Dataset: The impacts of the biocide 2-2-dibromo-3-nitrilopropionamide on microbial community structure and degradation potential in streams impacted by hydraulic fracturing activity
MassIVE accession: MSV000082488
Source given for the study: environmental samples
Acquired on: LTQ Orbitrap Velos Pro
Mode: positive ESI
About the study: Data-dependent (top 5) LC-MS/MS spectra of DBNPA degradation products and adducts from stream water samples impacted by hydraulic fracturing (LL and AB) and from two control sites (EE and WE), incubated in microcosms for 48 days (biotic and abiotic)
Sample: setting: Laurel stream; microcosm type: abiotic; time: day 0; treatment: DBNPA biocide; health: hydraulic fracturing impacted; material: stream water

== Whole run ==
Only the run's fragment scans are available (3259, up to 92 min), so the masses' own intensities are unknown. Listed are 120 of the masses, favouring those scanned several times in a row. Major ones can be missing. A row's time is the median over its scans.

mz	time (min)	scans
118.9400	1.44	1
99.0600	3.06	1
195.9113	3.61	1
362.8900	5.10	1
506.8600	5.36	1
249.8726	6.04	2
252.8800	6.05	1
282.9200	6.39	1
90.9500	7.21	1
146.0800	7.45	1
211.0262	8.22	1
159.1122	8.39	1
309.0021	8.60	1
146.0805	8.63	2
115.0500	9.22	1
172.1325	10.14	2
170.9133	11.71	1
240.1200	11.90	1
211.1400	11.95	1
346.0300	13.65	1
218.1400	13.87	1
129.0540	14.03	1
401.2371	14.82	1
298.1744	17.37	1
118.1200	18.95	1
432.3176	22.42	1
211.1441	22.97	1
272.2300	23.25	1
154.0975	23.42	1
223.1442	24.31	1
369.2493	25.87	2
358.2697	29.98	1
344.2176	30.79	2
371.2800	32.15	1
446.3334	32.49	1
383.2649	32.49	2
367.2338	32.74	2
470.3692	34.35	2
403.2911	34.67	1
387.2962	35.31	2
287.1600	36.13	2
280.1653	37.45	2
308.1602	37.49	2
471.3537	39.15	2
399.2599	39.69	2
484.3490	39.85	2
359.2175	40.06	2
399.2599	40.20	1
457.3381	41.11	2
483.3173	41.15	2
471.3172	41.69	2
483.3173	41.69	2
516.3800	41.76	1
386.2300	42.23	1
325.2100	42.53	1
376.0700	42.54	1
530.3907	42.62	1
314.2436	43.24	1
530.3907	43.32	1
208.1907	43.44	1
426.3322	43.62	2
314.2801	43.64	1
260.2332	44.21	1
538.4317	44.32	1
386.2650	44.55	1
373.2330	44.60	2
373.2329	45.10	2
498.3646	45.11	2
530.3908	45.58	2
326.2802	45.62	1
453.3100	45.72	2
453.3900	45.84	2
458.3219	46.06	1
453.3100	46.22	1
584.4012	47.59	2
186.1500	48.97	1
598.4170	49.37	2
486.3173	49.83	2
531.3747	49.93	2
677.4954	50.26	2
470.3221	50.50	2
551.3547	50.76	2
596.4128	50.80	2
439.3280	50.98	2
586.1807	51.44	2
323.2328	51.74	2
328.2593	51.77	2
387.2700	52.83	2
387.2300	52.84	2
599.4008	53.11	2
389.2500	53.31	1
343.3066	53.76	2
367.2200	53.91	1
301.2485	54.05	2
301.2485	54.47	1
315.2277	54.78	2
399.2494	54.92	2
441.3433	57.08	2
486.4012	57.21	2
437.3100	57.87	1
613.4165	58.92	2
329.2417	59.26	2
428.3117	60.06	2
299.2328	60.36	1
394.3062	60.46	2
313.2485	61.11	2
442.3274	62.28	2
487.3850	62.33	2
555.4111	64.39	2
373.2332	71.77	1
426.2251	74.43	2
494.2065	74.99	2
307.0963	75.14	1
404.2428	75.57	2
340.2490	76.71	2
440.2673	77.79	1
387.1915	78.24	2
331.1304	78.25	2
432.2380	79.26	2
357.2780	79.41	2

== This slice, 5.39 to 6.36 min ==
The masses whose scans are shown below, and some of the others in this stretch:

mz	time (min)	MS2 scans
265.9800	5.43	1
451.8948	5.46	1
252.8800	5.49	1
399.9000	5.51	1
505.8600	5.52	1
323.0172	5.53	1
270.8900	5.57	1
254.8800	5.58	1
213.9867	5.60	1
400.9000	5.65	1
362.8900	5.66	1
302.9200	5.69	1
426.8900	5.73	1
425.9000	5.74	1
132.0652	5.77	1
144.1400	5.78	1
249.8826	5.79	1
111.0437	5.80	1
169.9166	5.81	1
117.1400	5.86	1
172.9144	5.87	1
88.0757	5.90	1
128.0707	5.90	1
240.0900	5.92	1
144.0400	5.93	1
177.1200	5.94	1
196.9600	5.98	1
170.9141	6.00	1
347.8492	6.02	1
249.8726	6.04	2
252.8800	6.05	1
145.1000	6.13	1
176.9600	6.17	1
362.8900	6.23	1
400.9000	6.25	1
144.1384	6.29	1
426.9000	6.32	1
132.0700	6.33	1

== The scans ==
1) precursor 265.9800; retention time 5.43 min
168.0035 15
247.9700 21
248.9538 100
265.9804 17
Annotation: Formula candidates: C7H5KN3O6+ 0.56; C5H5N3O8P+ 0.44. Top candidate: [M+K]+ of C7H5N3O6. Losses from the precursor: NH3 to 248.9538, H2O to 247.9700.

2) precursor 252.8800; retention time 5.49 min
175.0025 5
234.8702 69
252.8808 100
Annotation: Likely inorganic or metal-containing ion.

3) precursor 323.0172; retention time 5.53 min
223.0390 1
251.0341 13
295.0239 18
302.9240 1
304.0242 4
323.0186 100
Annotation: Formula candidates: C9H11N2O9S+ 0.15. Losses from the precursor: CO to 295.0239.

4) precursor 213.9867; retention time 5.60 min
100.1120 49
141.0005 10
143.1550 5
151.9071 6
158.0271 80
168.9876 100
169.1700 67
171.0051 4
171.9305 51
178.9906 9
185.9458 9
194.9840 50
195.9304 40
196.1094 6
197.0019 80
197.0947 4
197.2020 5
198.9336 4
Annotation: No confident match or formula.

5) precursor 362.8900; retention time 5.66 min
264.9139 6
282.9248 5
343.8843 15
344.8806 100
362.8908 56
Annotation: Likely inorganic or metal-containing ion.

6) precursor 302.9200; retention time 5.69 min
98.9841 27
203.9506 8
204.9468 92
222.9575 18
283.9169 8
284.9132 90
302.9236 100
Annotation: Likely inorganic or metal-containing ion.

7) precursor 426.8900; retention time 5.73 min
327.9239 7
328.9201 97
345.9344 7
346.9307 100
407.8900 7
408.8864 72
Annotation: Likely inorganic or metal-containing ion.

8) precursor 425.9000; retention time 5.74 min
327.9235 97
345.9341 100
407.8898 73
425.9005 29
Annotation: Likely inorganic or metal-containing ion.

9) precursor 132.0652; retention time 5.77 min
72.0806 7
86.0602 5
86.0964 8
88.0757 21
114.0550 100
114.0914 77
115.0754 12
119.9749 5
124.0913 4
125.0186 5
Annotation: C5H10NO3+; most likely C5H9NO3 as [M+H]+. No structure assigned.
Ranked candidates for C5H9NO3 [M+H]+:
  glutaramic acid, NC(=O)CCCC(=O)O 0.11
  something else 0.89
Peaks:
  86.0602 = C4H8NO+ (loss of CH2O2)
  88.0757 = C4H10NO+ (loss of CO2)
  114.0550 = C5H8NO2+ (loss of H2O)

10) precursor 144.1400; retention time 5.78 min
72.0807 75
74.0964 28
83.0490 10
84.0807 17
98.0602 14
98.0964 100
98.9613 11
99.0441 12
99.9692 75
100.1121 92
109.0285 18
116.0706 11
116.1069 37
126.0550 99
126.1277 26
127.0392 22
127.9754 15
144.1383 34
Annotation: Small ions: 126.1277 C8H16N+, 100.1121 C6H14N+, 98.0964 C6H12N+, 84.0807 C5H10N+, 74.0964 C4H12N+, 72.0807 C4H10N+. Possible markers: 84.0807 (lysine or pipecolate immonium).

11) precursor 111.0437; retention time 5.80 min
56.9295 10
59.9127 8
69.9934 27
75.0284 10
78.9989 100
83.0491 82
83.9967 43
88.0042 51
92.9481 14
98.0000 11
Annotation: C6H7O2+; most likely C6H6O2 as [M+H]+. No structure assigned. Much of the strong signal is not assigned to this ion.

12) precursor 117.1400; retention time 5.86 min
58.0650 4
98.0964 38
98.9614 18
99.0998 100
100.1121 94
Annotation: C6H17N2+; most likely C6H16N2 as [M+H]+. No structure assigned. Much of the strong signal is not assigned to this ion.

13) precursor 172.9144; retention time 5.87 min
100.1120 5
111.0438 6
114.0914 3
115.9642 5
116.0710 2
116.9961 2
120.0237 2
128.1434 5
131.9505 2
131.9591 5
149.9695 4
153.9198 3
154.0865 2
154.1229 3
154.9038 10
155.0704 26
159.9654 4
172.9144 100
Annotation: Losses from the precursor: H2O to 154.9038.

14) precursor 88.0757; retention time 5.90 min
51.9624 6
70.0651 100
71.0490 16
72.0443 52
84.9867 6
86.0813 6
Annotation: C4H10NO+; most likely C4H9NO as [M+H]+. No structure assigned.
Peaks:
  70.0651 = C4H8N+ (loss of H2O)
  71.0490 = C4H7O+ (loss of NH3)
  72.0443 = C3H6NO+ (loss of CH4)

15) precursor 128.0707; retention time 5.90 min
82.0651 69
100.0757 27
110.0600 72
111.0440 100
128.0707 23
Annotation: Composition C6H10NO2+; not identified further.
Peaks:
  82.0651 = C5H8N+ (loss of CH2O2)
  100.0757 = C5H10NO+ (loss of CO)
  110.0600 = C6H8NO+ (loss of H2O)
  111.0440 = C6H7O2+ (loss of NH3)
  128.0707 = C6H10NO2+ precursor

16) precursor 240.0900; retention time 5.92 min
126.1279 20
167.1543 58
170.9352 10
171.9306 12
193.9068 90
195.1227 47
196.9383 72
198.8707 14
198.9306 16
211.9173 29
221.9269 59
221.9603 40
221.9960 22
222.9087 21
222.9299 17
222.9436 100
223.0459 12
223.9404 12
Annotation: No confident match or formula.

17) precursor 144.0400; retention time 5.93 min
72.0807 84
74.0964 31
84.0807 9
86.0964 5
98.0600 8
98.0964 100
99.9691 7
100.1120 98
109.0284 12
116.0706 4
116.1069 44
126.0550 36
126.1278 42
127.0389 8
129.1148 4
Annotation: No confident match or formula.

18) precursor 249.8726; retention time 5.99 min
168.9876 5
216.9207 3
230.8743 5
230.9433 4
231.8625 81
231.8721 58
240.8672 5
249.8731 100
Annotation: Likely inorganic or metal-containing ion.

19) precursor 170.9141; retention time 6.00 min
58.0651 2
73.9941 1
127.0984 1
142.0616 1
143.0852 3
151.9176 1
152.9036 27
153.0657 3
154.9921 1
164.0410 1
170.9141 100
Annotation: Tentative composition C2H3Cl3NaO+.
Ranked candidates for C2H3Cl3O [M+Na]+:
  2,2,2-Trichloroethanol, OCC(Cl)(Cl)Cl 0.49
  something else 0.51

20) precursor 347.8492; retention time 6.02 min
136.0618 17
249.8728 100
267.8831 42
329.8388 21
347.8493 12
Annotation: Likely inorganic or metal-containing ion.

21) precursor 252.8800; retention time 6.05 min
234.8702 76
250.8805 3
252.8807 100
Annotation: Likely inorganic or metal-containing ion.

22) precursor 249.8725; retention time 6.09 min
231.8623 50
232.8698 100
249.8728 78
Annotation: Likely inorganic or metal-containing ion.

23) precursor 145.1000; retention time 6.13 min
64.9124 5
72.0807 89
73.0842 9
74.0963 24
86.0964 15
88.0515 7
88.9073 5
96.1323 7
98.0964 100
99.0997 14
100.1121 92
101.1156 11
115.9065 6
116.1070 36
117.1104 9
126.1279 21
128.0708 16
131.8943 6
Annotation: Unassigned.

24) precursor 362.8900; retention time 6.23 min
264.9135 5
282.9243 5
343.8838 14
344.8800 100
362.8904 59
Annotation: Likely inorganic or metal-containing ion.

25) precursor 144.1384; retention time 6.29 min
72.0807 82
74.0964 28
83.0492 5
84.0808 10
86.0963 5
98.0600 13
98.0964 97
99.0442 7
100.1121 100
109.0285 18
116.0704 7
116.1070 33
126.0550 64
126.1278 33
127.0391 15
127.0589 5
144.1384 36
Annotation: C8H18NO+; most likely C8H17NO as [M+H]+. No structure assigned.
Ranked candidates for C8H17NO [M+H]+:
  3-(diethylamino)butan-2-one, CCN(CC)C(C)C(C)=O 0.13
  something else 0.87
Peaks:
  72.0807 = C4H10N+ (loss of C4H8O)
  74.0964 = C4H12N+ (loss of C4H6O)
  84.0808 = C5H10N+ (loss of C3H8O)
  86.0963 = C5H12N+ (loss of C3H6O)
  98.0964 = C6H12N+ (loss of C2H6O)
  100.1121 = C6H14N+ (loss of C2H4O)
  116.1070 = C6H14NO+ (loss of C2H4)
  126.1278 = C8H16N+ (loss of H2O)
  144.1384 = C8H18NO+ precursor

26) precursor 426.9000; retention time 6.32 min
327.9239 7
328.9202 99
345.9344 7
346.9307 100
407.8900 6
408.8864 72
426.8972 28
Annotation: Likely inorganic or metal-containing ion.

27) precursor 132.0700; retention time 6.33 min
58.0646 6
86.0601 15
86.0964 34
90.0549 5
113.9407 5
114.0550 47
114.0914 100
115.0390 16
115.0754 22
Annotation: Small ions: 86.0964 C5H12N+, 58.0646 C3H8N+. Possible markers: 86.0964 (leucine or isoleucine immonium).

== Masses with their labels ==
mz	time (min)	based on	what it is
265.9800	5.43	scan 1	unlabelled
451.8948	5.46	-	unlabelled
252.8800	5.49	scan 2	probably an inorganic or metal-containing ion
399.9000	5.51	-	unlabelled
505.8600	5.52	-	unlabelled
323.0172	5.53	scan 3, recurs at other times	unlabelled (perhaps background, or a peak's tail)
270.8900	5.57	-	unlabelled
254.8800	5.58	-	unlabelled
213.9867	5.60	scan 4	unlabelled
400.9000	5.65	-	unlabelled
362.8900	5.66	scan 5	probably an inorganic or metal-containing ion
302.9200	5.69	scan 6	probably an inorganic or metal-containing ion
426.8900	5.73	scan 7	probably an inorganic or metal-containing ion
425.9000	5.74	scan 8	probably an inorganic or metal-containing ion
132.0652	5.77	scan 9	probably C5H9NO3 [M+H]+
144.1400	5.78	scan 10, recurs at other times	unlabelled (perhaps background, or a peak's tail)
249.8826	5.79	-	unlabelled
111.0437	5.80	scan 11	probably C6H6O2 [M+H]+ (the spectrum may be mixed)
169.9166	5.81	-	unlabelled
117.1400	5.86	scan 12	probably C6H16N2 [M+H]+ (the spectrum may be mixed)
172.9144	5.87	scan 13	unlabelled
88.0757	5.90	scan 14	probably C4H9NO [M+H]+
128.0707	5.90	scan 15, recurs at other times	C6H10NO2+ (perhaps background, or a peak's tail)
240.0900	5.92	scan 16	unlabelled
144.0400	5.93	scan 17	unlabelled
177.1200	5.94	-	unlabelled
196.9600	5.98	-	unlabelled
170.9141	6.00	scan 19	tentatively C2H3Cl3NaO+
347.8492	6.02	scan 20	probably an inorganic or metal-containing ion
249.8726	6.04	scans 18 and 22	probably an inorganic or metal-containing ion
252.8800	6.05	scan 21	probably an inorganic or metal-containing ion
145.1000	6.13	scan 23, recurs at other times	unlabelled (perhaps background, or a peak's tail)
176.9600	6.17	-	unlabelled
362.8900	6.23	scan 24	probably an inorganic or metal-containing ion
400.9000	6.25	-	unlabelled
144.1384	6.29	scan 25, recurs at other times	probably C8H17NO [M+H]+ (perhaps background, or a peak's tail)
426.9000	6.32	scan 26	probably an inorganic or metal-containing ion
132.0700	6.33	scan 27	unlabelled